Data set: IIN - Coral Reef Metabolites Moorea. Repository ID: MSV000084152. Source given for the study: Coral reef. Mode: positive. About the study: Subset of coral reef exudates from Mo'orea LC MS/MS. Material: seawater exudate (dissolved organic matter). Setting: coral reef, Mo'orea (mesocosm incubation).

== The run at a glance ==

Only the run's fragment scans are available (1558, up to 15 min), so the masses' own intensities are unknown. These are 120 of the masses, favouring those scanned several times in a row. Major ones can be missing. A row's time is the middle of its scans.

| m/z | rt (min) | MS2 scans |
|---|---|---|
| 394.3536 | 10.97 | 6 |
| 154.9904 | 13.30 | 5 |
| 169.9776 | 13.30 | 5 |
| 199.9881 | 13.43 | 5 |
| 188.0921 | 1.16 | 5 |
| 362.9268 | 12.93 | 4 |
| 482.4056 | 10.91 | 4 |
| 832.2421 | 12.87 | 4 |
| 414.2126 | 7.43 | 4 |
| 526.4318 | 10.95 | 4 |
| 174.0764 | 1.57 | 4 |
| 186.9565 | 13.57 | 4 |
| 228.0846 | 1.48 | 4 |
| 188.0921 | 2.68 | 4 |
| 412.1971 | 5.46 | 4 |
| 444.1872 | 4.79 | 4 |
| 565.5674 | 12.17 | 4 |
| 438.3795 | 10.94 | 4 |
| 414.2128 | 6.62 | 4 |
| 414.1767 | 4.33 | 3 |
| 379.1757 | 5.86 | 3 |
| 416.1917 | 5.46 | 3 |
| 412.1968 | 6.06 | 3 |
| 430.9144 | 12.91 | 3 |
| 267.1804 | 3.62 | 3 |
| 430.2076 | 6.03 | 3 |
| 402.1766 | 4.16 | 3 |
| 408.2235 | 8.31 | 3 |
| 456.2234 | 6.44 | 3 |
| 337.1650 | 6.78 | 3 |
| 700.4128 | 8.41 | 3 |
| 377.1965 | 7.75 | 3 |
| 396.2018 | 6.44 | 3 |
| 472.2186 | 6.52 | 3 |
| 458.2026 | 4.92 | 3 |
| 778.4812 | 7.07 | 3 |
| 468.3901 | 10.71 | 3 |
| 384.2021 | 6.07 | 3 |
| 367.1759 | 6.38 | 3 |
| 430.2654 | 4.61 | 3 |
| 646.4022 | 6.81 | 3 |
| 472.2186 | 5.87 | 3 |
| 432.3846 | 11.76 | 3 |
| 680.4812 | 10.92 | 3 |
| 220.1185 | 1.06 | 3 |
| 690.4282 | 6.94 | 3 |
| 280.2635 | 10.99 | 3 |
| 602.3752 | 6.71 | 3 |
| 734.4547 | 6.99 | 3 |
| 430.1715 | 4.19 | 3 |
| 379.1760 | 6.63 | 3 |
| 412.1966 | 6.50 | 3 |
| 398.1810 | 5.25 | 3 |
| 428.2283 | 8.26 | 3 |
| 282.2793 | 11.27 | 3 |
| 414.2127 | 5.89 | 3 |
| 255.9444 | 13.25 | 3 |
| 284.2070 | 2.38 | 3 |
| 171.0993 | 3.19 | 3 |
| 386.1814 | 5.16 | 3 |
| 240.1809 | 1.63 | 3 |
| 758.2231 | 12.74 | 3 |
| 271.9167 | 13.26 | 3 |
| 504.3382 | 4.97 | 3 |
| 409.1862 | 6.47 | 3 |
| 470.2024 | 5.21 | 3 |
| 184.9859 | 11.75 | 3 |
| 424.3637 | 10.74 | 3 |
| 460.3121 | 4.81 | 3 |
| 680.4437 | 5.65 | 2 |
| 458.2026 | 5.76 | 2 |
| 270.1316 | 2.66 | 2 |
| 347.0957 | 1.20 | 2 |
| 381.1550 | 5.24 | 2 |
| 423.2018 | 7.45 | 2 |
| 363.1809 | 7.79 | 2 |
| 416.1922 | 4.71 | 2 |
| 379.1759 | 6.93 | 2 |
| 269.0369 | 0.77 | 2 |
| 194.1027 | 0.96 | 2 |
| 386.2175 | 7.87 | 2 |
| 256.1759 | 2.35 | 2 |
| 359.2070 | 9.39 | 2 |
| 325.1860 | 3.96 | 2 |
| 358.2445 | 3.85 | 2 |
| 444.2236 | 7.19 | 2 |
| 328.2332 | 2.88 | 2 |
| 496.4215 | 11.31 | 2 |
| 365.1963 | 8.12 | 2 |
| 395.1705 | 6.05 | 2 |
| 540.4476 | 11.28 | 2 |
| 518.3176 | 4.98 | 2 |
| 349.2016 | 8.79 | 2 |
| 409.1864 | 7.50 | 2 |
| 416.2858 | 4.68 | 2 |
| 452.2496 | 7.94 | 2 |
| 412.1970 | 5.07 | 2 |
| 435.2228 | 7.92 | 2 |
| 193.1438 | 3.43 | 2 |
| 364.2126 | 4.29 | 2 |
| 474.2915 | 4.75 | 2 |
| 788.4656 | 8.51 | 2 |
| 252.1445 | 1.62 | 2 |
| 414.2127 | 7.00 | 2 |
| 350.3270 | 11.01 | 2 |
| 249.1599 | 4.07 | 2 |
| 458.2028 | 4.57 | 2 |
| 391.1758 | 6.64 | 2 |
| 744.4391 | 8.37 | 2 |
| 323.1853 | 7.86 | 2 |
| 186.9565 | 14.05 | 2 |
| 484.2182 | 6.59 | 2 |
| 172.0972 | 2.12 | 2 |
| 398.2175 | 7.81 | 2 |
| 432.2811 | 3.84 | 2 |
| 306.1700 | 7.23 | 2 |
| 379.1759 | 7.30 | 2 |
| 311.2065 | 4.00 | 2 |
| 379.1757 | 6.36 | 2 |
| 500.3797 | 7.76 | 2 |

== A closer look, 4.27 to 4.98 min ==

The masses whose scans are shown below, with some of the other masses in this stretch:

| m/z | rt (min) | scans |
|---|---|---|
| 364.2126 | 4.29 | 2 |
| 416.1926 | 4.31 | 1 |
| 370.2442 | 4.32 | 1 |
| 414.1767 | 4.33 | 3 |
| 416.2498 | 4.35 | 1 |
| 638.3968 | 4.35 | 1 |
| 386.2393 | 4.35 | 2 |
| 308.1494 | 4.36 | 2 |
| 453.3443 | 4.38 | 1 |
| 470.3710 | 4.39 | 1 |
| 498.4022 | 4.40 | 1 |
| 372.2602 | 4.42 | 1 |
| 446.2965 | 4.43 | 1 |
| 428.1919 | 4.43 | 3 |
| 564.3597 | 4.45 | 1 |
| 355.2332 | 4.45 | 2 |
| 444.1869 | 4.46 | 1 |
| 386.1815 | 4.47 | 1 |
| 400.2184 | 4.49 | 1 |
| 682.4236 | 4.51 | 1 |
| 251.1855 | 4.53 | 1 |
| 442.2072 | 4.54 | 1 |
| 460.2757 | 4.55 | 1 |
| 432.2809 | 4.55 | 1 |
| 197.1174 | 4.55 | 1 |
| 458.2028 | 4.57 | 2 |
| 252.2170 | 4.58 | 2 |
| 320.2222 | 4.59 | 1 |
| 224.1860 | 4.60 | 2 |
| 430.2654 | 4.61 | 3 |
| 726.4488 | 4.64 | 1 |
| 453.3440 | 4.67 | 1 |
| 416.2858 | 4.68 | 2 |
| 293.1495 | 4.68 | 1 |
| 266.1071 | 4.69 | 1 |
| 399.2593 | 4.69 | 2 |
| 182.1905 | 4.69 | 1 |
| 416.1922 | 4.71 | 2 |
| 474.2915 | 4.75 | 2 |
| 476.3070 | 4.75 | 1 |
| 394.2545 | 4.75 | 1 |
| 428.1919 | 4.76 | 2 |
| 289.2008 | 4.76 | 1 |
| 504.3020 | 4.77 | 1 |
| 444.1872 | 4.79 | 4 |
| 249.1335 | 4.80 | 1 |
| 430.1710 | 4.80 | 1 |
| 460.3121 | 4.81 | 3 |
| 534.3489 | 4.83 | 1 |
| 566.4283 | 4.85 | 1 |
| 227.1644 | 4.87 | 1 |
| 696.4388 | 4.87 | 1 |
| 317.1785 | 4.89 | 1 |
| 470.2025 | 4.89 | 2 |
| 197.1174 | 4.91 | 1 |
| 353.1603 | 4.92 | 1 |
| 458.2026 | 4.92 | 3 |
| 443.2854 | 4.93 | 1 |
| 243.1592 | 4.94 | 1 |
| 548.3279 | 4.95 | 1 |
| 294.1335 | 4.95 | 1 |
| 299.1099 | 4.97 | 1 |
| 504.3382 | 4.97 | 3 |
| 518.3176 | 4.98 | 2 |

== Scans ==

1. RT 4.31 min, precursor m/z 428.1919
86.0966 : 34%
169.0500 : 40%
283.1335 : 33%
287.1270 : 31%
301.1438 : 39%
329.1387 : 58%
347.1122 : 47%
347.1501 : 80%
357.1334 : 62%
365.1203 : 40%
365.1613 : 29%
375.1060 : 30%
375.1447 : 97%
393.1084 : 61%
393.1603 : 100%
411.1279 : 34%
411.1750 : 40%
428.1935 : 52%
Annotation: Ion formula C20H30NO9+; adduct and structure open.
Annotated peaks:
- 169.0500 = C8H9O4+
- 283.1335 = C18H19O3+
- 301.1438 = C18H21O4+
- 329.1387 = C19H21O5+
- 347.1122 = C18H19O7+
- 347.1501 = C19H23O6+
- 357.1334 = C20H21O6+
- 375.1447 = C20H23O7+
- 428.1935 = precursor

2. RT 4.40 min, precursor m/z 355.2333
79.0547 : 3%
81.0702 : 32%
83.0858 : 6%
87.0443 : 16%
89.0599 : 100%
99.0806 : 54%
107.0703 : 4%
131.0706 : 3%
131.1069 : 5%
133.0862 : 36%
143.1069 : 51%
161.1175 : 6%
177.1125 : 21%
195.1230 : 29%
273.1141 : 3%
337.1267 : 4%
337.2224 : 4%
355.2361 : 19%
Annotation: Ion C16H35O8+, likely [M+H]+ of C16H34O8; structure open.
Annotated peaks:
- 81.0702 = C6H9+
- 83.0858 = C6H11+
- 87.0443 = C4H7O2+
- 89.0599 = C4H9O2+
- 99.0806 = C6H11O+
- 131.1069 = C7H15O2+
- 133.0862 = C6H13O3+
- 143.1069 = C8H15O2+
- 161.1175 = C8H17O3+
- 177.1125 = C8H17O4+
- 195.1230 = C8H19O5+
- 355.2361 = precursor

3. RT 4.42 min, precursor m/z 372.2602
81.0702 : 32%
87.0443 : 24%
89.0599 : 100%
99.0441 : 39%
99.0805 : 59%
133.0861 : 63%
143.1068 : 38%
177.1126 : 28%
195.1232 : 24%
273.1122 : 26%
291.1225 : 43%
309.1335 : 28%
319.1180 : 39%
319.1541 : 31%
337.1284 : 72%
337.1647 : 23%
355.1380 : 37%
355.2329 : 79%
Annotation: Comes out with scan 2, and together they fit one molecule, C16H34O8, as [M+H]+ there and [M+NH4]+ here. That would make the ion C16H38NO8+.
Annotated peaks:
- 81.0702 = C6H9+
- 87.0443 = C4H7O2+
- 89.0599 = C4H9O2+
- 99.0441 = C5H7O2+
- 99.0805 = C6H11O+
- 133.0861 = C6H13O3+
- 143.1068 = C8H15O2+
- 177.1126 = C8H17O4+
- 195.1232 = C8H19O5+
- 355.2329 = C16H35O8+

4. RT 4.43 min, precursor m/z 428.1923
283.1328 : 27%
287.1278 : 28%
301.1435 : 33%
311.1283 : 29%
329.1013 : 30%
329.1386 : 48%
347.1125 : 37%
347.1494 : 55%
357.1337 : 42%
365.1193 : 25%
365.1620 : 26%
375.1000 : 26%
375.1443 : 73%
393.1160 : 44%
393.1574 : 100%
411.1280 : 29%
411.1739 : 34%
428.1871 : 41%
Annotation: Ion C20H30NO9+, likely [M+NH4]+ of C20H26O9; structure open.
Annotated peaks:
- 283.1328 = C18H19O3+
- 287.1278 = C17H19O4+
- 301.1435 = C18H21O4+
- 311.1283 = C19H19O4+
- 329.1013 = C18H17O6+
- 329.1386 = C19H21O5+
- 347.1125 = C18H19O7+
- 347.1494 = C19H23O6+
- 357.1337 = C20H21O6+
- 375.1443 = C20H23O7+
- 428.1871 = precursor

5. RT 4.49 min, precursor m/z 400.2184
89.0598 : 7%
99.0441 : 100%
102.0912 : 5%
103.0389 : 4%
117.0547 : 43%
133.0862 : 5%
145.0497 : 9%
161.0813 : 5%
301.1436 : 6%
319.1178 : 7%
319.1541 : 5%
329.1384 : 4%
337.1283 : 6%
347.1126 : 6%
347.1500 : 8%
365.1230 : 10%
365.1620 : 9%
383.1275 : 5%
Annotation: Ion C16H34NO10+, likely [M+NH4]+ of C16H30O10; structure open.
Annotated peaks:
- 89.0598 = C4H9O2+
- 99.0441 = C5H7O2+
- 103.0389 = C4H7O3+
- 117.0547 = C5H9O3+
- 133.0862 = C6H13O3+
- 145.0497 = C6H9O4+
- 161.0813 = C7H13O4+

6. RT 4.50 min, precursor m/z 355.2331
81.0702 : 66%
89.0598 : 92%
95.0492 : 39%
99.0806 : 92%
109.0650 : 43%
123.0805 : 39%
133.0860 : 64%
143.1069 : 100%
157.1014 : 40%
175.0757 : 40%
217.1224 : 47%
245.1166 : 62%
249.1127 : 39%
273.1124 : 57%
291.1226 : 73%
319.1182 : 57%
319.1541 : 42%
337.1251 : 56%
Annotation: Ion C16H35O8+, likely [M+H]+ of C16H34O8; structure open.
Annotated peaks:
- 81.0702 = C6H9+
- 89.0598 = C4H9O2+
- 95.0492 = C6H7O+
- 99.0806 = C6H11O+
- 109.0650 = C7H9O+
- 123.0805 = C8H11O+
- 133.0860 = C6H13O3+
- 143.1069 = C8H15O2+
- 157.1014 = C12H13+
- 175.0757 = C11H11O2+

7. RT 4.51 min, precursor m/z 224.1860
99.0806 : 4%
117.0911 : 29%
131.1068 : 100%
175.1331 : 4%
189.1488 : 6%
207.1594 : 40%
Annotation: Ion C10H26NO4+, likely [M+NH4]+ of C10H22O4; structure open. Likely class: Organooxygen compounds.
Annotated peaks:
- 117.0911 = C6H13O2+
- 131.1068 = C7H15O2+
- 175.1331 = C9H19O3+
- 189.1488 = C10H21O3+
- 207.1594 = C10H23O4+
Candidates for C10H22O4 [M+NH4]+, with the chance of each:
- COCC(C)OCC(C)OCC(C)O, p=0.08
- 3-[3-(3-methoxypropoxy)propoxy]propan-1-ol, COCCCOCCCOCCCO, p=0.07
- 1-[1-(2-methoxypropoxy)propan-2-yloxy]propan-2-ol, COC(C)COCC(C)OCC(C)O, p=0.07
- 1-[2-(2-methoxypropoxy)propoxy]propan-2-ol, COC(C)COC(C)COCC(C)O, p=0.03
- not listed, p=0.75

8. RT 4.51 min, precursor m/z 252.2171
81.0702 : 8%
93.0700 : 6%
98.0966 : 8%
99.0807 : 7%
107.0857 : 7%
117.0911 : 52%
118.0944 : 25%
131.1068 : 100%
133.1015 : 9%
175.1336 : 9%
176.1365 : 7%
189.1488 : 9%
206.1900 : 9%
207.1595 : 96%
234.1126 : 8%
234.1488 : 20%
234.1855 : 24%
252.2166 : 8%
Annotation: Tentative composition C12H30NO4+.
Annotated peaks:
- 81.0702 = C6H9+
- 93.0700 = C7H9+
- 99.0807 = C6H11O+
- 107.0857 = C8H11+
- 117.0911 = C6H13O2+
- 131.1068 = C7H15O2+
- 133.1015 = C10H13+
- 175.1336 = C9H19O3+
- 189.1488 = C10H21O3+
- 207.1595 = C10H23O4+
- 252.2166 = precursor

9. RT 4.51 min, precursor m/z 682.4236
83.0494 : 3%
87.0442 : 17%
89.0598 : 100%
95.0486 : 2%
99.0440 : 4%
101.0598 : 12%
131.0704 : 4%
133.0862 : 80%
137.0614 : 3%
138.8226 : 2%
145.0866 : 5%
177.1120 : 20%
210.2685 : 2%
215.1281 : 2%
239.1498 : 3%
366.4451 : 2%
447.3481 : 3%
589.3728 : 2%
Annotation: Ion C29H64NO16+, likely [M+NH4]+ of C29H60O16; structure open.
Annotated peaks:
- 87.0442 = C4H7O2+
- 89.0598 = C4H9O2+
- 101.0598 = C5H9O2+
- 133.0862 = C6H13O3+
- 145.0866 = C7H13O3+
- 177.1120 = C8H17O4+
Candidates for C29H60O16 [M+NH4]+, with the chance of each:
- OCCOCCOCCOCCOCCOCCOCCOCC(O)COCCOCCOCCOCCOCCOCCO (in silico), p=0.09
- COC(O)COCCOCCOCCOCCOCCOCCOCCOCCOCCOCCOCCOCCOCCO, p=0.05
- OCCOCCOCCOCCOCCOCCOCC(O)CC(O)COCCOCCOCCOCCOCCOCCO (in silico), p=0.03
- not listed, p=0.83

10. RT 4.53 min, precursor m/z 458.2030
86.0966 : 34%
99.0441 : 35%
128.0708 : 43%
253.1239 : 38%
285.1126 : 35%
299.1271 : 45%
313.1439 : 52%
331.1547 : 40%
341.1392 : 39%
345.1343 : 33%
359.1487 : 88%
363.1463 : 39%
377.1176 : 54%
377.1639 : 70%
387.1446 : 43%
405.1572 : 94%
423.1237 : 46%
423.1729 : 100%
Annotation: Ion formula C21H32NO10+; adduct and structure open.
Annotated peaks:
- 99.0441 = C5H7O2+
- 313.1439 = C19H21O4+
- 331.1547 = C19H23O5+
- 341.1392 = C20H21O5+
- 345.1343 = C19H21O6+
- 359.1487 = C20H23O6+
- 387.1446 = C21H23O7+

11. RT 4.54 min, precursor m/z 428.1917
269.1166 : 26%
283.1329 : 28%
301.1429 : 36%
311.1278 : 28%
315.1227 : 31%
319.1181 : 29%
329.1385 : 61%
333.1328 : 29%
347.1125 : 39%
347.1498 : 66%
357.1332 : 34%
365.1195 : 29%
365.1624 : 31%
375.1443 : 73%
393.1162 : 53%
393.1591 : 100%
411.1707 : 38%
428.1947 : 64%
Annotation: No confident formula. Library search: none.

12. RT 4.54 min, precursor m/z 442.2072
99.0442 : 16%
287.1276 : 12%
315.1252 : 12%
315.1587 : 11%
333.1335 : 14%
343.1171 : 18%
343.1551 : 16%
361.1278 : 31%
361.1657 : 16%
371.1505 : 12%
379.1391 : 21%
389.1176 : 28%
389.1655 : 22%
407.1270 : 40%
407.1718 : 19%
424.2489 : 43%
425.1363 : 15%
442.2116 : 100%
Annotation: Ion C21H32NO9+, likely [M+NH4]+ of C21H28O9; structure open. A better scan would help confirm this.
Annotated peaks:
- 99.0442 = C5H7O2+
- 315.1587 = C19H23O4+
- 333.1335 = C18H21O6+
- 343.1171 = C19H19O6+
- 343.1551 = C20H23O5+
- 361.1278 = C19H21O7+
- 361.1657 = C20H25O6+
- 371.1505 = C21H23O6+
- 379.1391 = C19H23O8+
- 407.1718 = C21H27O8+
- 442.2116 = precursor

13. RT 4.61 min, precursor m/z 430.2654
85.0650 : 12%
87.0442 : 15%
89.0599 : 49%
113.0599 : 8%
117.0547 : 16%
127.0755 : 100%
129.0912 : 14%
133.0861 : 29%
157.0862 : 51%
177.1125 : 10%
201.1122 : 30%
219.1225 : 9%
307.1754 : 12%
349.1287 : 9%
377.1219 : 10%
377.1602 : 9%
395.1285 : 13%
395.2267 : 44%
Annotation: Ion C18H40NO10+, likely [M+NH4]+ of C18H36O10; structure open.
Annotated peaks:
- 85.0650 = C5H9O+
- 87.0442 = C4H7O2+
- 89.0599 = C4H9O2+
- 113.0599 = C6H9O2+
- 117.0547 = C5H9O3+
- 127.0755 = C7H11O2+
- 129.0912 = C7H13O2+
- 133.0861 = C6H13O3+
- 157.0862 = C8H13O3+
- 177.1125 = C8H17O4+
- 201.1122 = C10H17O4+
- 219.1225 = C10H19O5+

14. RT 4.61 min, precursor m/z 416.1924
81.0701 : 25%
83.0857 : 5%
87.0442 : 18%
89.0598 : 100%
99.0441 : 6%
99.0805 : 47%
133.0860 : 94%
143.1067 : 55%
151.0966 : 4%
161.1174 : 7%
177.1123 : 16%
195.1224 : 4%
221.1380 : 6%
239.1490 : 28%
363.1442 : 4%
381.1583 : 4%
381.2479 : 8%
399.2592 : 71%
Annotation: Ion C19H30NO9+, likely [M+NH4]+ of C19H26O9; structure open.
Annotated peaks:
- 81.0701 = C6H9+
- 83.0857 = C6H11+
- 87.0442 = C4H7O2+
- 89.0598 = C4H9O2+
- 99.0441 = C5H7O2+
- 99.0805 = C6H11O+
- 133.0860 = C6H13O3+
- 143.1067 = C8H15O2+
- 151.0966 = C6H15O4+
- 161.1174 = C8H17O3+
- 177.1123 = C8H17O4+
- 195.1224 = C8H19O5+
- 221.1380 = C10H21O5+
- 239.1490 = C10H23O6+
- 363.1442 = C19H23O7+

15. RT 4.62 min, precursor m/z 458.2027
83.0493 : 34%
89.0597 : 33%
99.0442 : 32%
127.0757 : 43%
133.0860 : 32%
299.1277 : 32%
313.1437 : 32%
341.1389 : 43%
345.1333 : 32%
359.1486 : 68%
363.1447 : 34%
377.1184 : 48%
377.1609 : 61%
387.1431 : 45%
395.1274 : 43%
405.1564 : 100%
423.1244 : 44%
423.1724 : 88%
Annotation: Ion formula C21H32NO10+; adduct and structure open.
Annotated peaks:
- 83.0493 = C5H7O+
- 89.0597 = C4H9O2+
- 99.0442 = C5H7O2+
- 127.0757 = C7H11O2+
- 133.0860 = C6H13O3+
- 299.1277 = C18H19O4+
- 313.1437 = C19H21O4+
- 341.1389 = C20H21O5+
- 345.1333 = C19H21O6+
- 359.1486 = C20H23O6+
- 363.1447 = C19H23O7+
- 377.1609 = C20H25O7+
- 387.1431 = C21H23O7+

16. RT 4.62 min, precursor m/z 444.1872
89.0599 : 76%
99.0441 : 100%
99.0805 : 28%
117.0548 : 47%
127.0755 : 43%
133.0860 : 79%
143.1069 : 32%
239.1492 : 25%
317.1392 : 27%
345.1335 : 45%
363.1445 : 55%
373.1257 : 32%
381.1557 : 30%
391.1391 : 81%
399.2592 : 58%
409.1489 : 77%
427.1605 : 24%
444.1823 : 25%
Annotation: Ion C20H30NO10+, likely [M+NH4]+ of C20H26O10; structure open.
Annotated peaks:
- 89.0599 = C4H9O2+
- 99.0441 = C5H7O2+
- 99.0805 = C6H11O+
- 117.0548 = C5H9O3+
- 127.0755 = C7H11O2+
- 133.0860 = C6H13O3+
- 143.1069 = C8H15O2+
- 239.1492 = C10H23O6+
- 317.1392 = C18H21O5+
- 345.1335 = C19H21O6+
- 363.1445 = C19H23O7+
- 381.1557 = C19H25O8+
- 391.1391 = C20H23O8+
- 409.1489 = C20H25O9+
- 427.1605 = C20H27O10+
- 444.1823 = precursor

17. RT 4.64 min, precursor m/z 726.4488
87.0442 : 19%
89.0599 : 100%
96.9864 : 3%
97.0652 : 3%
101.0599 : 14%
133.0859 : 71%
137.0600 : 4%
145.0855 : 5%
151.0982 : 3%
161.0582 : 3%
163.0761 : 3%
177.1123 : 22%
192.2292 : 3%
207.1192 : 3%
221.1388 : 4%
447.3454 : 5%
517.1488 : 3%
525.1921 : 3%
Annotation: Ion C31H68NO17+, likely [M+NH4]+ of C31H64O17; structure open. Likely class: Glycerolipids.
Annotated peaks:
- 87.0442 = C4H7O2+
- 89.0599 = C4H9O2+
- 101.0599 = C5H9O2+
- 133.0859 = C6H13O3+
- 145.0855 = C7H13O3+
- 177.1123 = C8H17O4+
Candidates for C31H64O17 [M+NH4]+, with the chance of each:
- OCCOCCOCCOCCOCCOCCOCCOCC(O)COCCOCCOCCOCCOCCOCCOCCO (in silico), p=0.07
- OCCOCCOCCOCCOCCOCCOCCOCCOCC(O)COCCOCCOCCOCCOCCOCCO (in silico), p=0.03
- not listed, p=0.90

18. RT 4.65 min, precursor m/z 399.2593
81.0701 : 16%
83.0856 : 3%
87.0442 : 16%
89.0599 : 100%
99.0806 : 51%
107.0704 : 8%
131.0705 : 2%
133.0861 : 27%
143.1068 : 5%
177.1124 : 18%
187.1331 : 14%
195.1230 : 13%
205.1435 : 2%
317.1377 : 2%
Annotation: Ion formula C18H39O9+; adduct and structure open.
Annotated peaks:
- 81.0701 = C6H9+
- 87.0442 = C4H7O2+
- 89.0599 = C4H9O2+
- 99.0806 = C6H11O+
- 107.0704 = C4H11O3+
- 133.0861 = C6H13O3+
- 143.1068 = C8H15O2+
- 177.1124 = C8H17O4+
- 187.1331 = C10H19O3+
- 195.1230 = C8H19O5+

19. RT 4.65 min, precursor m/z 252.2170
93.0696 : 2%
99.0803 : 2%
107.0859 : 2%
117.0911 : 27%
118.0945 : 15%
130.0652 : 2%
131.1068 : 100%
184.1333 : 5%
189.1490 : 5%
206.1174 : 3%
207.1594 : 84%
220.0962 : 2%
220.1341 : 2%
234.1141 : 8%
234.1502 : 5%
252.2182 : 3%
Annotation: Ion C12H30NO4+, likely [M+NH4]+ of C12H26O4; structure open. Likely class: Organooxygen compounds.
Annotated peaks:
- 117.0911 = C6H13O2+
- 131.1068 = C7H15O2+
- 189.1490 = C10H21O3+
- 207.1594 = C10H23O4+
- 252.2182 = precursor

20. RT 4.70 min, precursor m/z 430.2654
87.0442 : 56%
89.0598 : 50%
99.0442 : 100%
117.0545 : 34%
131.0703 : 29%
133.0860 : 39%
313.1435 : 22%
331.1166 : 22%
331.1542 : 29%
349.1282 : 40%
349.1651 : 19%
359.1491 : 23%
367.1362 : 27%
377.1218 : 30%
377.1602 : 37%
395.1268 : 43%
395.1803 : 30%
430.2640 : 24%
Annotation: Ion formula C18H40NO10+; adduct and structure open. A better scan would help confirm this. Some main peaks are unassigned, so the spectrum may be mixed.

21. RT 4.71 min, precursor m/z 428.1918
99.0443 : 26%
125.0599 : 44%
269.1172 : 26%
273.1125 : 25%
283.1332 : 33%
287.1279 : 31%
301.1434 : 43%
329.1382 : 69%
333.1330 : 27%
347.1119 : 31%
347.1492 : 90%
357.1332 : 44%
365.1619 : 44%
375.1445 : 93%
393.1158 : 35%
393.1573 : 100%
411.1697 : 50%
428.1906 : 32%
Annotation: Ion C20H30NO9+, likely [M+NH4]+ of C20H26O9; structure open.
Annotated peaks:
- 99.0443 = C5H7O2+
- 125.0599 = C7H9O2+
- 269.1172 = C17H17O3+
- 283.1332 = C18H19O3+
- 287.1279 = C17H19O4+
- 301.1434 = C18H21O4+
- 329.1382 = C19H21O5+
- 333.1330 = C18H21O6+
- 347.1119 = C18H19O7+
- 347.1492 = C19H23O6+
- 357.1332 = C20H21O6+
- 375.1445 = C20H23O7+
- 428.1906 = precursor

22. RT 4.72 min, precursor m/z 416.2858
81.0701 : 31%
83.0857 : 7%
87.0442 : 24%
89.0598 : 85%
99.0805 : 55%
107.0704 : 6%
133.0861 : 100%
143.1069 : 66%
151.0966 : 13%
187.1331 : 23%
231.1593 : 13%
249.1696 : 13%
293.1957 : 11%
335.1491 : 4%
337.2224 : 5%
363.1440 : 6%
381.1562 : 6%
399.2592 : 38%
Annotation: Ion C18H42NO9+, likely [M+NH4]+ of C18H38O9; structure open. Likely class: Organooxygen compounds.
Annotated peaks:
- 81.0701 = C6H9+
- 83.0857 = C6H11+
- 87.0442 = C4H7O2+
- 89.0598 = C4H9O2+
- 99.0805 = C6H11O+
- 107.0704 = C4H11O3+
- 133.0861 = C6H13O3+
- 143.1069 = C8H15O2+
- 151.0966 = C6H15O4+
- 187.1331 = C10H19O3+
- 337.2224 = C16H33O7+
- 399.2592 = C18H39O9+

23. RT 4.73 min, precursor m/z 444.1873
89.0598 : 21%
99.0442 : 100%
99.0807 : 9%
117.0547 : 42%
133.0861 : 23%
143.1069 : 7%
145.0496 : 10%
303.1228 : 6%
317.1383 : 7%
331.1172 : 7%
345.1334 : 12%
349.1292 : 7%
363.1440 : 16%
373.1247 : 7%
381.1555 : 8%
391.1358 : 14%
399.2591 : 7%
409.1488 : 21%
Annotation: Ion C20H30NO10+, likely [M+NH4]+ of C20H26O10; structure open.
Annotated peaks:
- 89.0598 = C4H9O2+
- 99.0442 = C5H7O2+
- 99.0807 = C6H11O+
- 117.0547 = C5H9O3+
- 133.0861 = C6H13O3+
- 143.1069 = C8H15O2+
- 145.0496 = C6H9O4+
- 303.1228 = C17H19O5+
- 317.1383 = C18H21O5+
- 331.1172 = C18H19O6+
- 345.1334 = C19H21O6+
- 349.1292 = C18H21O7+
- 363.1440 = C19H23O7+
- 381.1555 = C19H25O8+
- 409.1488 = C20H25O9+

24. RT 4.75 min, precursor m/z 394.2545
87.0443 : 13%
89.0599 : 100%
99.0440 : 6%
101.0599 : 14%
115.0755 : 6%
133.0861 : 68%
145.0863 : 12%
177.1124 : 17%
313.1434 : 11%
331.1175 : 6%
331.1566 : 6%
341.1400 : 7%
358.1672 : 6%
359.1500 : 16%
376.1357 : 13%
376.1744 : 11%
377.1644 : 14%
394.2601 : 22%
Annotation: Low-mass fragments fit 145.0863 C7H13O3+, 133.0861 C6H13O3+, 115.0755 C6H11O2+, 101.0599 C5H9O2+, 99.0440 C5H7O2+, 89.0599 C4H9O2+, 87.0443 C4H7O2+. Possible markers: 133.0861 (polyethylene glycol unit), 89.0599 (polyethylene glycol unit). Tentative formulas, best first: C17H36N3O7+ 0.13. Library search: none.

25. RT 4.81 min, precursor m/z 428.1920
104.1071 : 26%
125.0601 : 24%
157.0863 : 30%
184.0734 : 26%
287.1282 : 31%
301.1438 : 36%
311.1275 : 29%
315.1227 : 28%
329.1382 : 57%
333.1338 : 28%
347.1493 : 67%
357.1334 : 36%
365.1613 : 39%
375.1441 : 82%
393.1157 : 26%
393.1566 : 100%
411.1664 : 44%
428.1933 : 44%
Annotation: Ion formula C20H30NO9+; adduct and structure open.
Annotated peaks:
- 125.0601 = C7H9O2+
- 157.0863 = C8H13O3+
- 287.1282 = C17H19O4+
- 301.1438 = C18H21O4+
- 311.1275 = C19H19O4+
- 315.1227 = C18H19O5+
- 329.1382 = C19H21O5+
- 333.1338 = C18H21O6+
- 347.1493 = C19H23O6+
- 357.1334 = C20H21O6+
- 375.1441 = C20H23O7+
- 411.1664 = C20H27O9+
- 428.1933 = precursor

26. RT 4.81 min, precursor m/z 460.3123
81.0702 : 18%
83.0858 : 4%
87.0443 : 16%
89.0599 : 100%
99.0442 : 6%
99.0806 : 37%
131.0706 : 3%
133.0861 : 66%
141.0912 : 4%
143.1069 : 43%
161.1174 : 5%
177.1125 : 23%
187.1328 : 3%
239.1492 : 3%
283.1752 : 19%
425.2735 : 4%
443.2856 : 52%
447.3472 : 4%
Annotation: Ion C20H46NO10+, likely [M+NH4]+ of C20H42O10; structure open. Likely class: Organooxygen compounds.
Annotated peaks:
- 81.0702 = C6H9+
- 83.0858 = C6H11+
- 87.0443 = C4H7O2+
- 89.0599 = C4H9O2+
- 99.0442 = C5H7O2+
- 99.0806 = C6H11O+
- 133.0861 = C6H13O3+
- 143.1069 = C8H15O2+
- 161.1174 = C8H17O3+
- 177.1125 = C8H17O4+
- 283.1752 = C12H27O7+
- 443.2856 = C20H43O10+

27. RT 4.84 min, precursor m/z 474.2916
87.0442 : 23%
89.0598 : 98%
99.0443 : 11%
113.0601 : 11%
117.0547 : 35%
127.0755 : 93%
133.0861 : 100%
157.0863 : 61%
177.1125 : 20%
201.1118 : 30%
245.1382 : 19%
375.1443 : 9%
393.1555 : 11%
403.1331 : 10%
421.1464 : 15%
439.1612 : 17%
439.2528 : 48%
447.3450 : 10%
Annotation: Ion C20H44NO11+, likely [M+NH4]+ of C20H40O11; structure open.
Annotated peaks:
- 87.0442 = C4H7O2+
- 89.0598 = C4H9O2+
- 99.0443 = C5H7O2+
- 113.0601 = C6H9O2+
- 117.0547 = C5H9O3+
- 127.0755 = C7H11O2+
- 133.0861 = C6H13O3+
- 157.0863 = C8H13O3+
- 177.1125 = C8H17O4+
- 201.1118 = C10H17O4+
- 245.1382 = C12H21O5+

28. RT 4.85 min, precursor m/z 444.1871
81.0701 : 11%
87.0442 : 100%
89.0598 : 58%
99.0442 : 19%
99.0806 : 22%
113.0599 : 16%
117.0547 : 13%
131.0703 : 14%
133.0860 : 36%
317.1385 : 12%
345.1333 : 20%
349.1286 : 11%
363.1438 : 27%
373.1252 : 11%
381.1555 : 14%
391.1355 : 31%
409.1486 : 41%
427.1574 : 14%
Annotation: Ion C20H30NO10+, likely [M+NH4]+ of C20H26O10; structure open.
Annotated peaks:
- 81.0701 = C6H9+
- 87.0442 = C4H7O2+
- 89.0598 = C4H9O2+
- 99.0442 = C5H7O2+
- 99.0806 = C6H11O+
- 113.0599 = C6H9O2+
- 117.0547 = C5H9O3+
- 131.0703 = C6H11O3+
- 133.0860 = C6H13O3+
- 317.1385 = C18H21O5+
- 345.1333 = C19H21O6+
- 349.1286 = C18H21O7+
- 363.1438 = C19H23O7+
- 381.1555 = C19H25O8+
- 409.1486 = C20H25O9+

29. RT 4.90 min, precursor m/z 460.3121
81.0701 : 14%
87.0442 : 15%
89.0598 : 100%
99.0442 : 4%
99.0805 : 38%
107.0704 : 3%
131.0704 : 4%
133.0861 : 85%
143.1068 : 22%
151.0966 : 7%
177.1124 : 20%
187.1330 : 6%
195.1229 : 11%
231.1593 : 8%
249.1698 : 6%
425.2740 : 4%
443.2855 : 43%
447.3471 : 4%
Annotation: Ion C20H46NO10+, likely [M+NH4]+ of C20H42O10; structure open. Likely class: Organooxygen compounds.
Annotated peaks:
- 81.0701 = C6H9+
- 87.0442 = C4H7O2+
- 89.0598 = C4H9O2+
- 99.0805 = C6H11O+
- 133.0861 = C6H13O3+
- 143.1068 = C8H15O2+
- 151.0966 = C6H15O4+
- 177.1124 = C8H17O4+
- 187.1330 = C10H19O3+
- 195.1229 = C8H19O5+
- 231.1593 = C12H23O4+
- 249.1698 = C12H25O5+
- 425.2740 = C20H41O9+
- 443.2855 = C20H43O10+

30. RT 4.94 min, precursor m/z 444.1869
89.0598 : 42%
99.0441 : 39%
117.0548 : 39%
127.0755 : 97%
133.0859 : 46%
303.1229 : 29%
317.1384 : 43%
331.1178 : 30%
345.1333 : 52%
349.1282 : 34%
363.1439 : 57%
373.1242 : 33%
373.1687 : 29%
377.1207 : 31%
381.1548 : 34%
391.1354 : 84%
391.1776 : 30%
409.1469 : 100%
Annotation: Ion C20H30NO10+, likely [M+NH4]+ of C20H26O10; structure open.
Annotated peaks:
- 89.0598 = C4H9O2+
- 99.0441 = C5H7O2+
- 117.0548 = C5H9O3+
- 127.0755 = C7H11O2+
- 133.0859 = C6H13O3+
- 303.1229 = C17H19O5+
- 317.1384 = C18H21O5+
- 331.1178 = C18H19O6+
- 345.1333 = C19H21O6+
- 349.1282 = C18H21O7+
- 363.1439 = C19H23O7+
- 381.1548 = C19H25O8+

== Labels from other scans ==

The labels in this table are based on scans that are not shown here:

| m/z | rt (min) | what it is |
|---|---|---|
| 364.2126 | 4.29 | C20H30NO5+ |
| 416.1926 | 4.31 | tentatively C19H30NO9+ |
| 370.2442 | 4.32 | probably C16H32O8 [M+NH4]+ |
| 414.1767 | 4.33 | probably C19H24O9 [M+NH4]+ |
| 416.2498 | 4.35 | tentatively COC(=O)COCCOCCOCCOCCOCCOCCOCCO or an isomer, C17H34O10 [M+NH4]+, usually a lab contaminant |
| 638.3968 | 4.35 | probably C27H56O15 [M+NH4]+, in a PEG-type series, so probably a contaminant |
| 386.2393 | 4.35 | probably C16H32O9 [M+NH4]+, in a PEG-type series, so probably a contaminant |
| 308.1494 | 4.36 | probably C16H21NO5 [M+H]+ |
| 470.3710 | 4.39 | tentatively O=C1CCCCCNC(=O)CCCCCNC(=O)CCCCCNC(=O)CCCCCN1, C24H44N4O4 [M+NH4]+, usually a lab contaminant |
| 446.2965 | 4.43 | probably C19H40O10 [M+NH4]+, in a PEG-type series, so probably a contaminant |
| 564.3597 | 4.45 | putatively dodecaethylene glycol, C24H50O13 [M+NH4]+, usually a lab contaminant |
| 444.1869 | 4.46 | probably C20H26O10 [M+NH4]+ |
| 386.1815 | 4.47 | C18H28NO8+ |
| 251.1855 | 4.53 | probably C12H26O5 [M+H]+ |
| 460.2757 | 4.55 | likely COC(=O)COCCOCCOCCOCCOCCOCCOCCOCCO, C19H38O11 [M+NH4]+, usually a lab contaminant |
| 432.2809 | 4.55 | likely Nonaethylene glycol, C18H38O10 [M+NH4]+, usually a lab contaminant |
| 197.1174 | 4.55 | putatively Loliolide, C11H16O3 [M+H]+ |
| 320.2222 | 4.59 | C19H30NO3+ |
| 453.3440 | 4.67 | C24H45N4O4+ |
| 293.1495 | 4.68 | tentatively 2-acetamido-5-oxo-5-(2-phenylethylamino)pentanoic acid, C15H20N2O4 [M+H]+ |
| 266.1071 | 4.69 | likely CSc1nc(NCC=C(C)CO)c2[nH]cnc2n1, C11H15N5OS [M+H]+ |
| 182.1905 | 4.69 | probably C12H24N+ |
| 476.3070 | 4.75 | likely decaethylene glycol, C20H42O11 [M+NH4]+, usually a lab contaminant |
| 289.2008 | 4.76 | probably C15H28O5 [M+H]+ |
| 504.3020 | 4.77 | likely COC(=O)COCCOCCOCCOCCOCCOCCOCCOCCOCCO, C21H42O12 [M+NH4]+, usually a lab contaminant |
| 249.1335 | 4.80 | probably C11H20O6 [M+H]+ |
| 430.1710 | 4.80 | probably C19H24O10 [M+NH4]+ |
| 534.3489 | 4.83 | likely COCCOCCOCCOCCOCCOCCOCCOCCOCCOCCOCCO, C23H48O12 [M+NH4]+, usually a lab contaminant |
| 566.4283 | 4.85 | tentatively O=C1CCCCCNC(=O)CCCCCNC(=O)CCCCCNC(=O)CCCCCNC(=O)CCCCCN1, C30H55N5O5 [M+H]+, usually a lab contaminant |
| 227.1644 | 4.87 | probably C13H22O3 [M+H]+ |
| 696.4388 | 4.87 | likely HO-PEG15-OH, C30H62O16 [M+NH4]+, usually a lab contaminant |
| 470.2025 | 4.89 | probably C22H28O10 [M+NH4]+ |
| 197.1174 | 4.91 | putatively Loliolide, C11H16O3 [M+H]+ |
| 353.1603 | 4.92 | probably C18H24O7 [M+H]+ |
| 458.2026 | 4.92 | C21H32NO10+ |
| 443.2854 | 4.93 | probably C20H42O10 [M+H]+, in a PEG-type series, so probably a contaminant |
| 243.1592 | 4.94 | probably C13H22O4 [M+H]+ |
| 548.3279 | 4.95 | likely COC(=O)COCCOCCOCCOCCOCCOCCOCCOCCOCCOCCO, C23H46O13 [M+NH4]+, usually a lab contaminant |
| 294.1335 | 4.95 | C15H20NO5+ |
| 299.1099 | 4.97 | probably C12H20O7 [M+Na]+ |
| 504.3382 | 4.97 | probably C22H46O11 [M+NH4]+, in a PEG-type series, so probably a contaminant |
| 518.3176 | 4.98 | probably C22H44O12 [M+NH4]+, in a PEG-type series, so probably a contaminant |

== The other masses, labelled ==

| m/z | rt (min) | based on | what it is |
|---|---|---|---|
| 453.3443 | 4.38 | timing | probably [M+H]+ of the molecule that gives 470.3710 (tentatively O=C1CCCCCNC(=O)CCCCCNC(=O)CCCCCNC(=O)CCCCCN1), usually a lab contaminant |
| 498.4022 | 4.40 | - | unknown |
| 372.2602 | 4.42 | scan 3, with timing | probably [M+NH4]+ of the molecule that gives 355.2332 (C16H34O8), in a PEG-type series, so probably a contaminant |
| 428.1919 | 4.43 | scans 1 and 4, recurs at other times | probably C20H26O9 [M+NH4]+ (perhaps background, or a peak's tail) |
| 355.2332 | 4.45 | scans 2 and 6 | probably C16H34O8 [M+H]+, in a PEG-type series, so probably a contaminant |
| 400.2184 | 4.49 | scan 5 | probably C16H30O10 [M+NH4]+ |
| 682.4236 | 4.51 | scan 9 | probably C29H60O16 [M+NH4]+, in a PEG-type series, so probably a contaminant |
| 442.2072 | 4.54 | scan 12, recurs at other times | probably C21H28O9 [M+NH4]+ (perhaps background, or a peak's tail) |
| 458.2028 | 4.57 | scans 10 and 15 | C21H32NO10+ |
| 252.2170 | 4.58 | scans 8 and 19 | probably C12H26O4 [M+NH4]+ |
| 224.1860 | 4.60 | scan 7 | probably C10H22O4 [M+NH4]+ |
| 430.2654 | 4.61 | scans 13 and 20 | probably C18H36O10 [M+NH4]+, in a PEG-type series, so probably a contaminant |
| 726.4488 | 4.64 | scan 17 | probably C31H64O17 [M+NH4]+, in a PEG-type series, so probably a contaminant |
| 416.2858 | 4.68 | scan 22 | probably C18H38O9 [M+NH4]+, in a PEG-type series, so probably a contaminant |
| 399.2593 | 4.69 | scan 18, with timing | probably [M+H]+ of the molecule that gives 416.2858 (C18H38O9), in a PEG-type series, so probably a contaminant |
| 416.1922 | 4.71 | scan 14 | probably C19H26O9 [M+NH4]+ |
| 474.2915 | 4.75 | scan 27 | probably C20H40O11 [M+NH4]+, in a PEG-type series, so probably a contaminant |
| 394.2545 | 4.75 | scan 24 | unknown |
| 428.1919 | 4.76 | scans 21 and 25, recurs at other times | probably C20H26O9 [M+NH4]+ (perhaps background, or a peak's tail) |
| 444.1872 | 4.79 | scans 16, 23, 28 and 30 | probably C20H26O10 [M+NH4]+ |
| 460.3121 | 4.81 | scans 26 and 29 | probably C20H42O10 [M+NH4]+, in a PEG-type series, so probably a contaminant |
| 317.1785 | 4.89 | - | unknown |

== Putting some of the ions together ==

- At 4.39 min, 2 masses probably come from one molecule, tentatively O=C1CCCCCNC(=O)CCCCCNC(=O)CCCCCNC(=O)CCCCCN1 (C24H44N4O4), usually a lab contaminant: 470.3710 [M+NH4]+ and 453.3443 [M+H]+.
- At 4.45 min, 2 masses probably come from one molecule, C16H34O8, in a PEG-type series, so probably a contaminant: 355.2332 [M+H]+ and 372.2602 [M+NH4]+.
- At 4.68 min, 2 masses probably come from one molecule, C18H38O9, in a PEG-type series, so probably a contaminant: 416.2858 [M+NH4]+ and 399.2593 [M+H]+.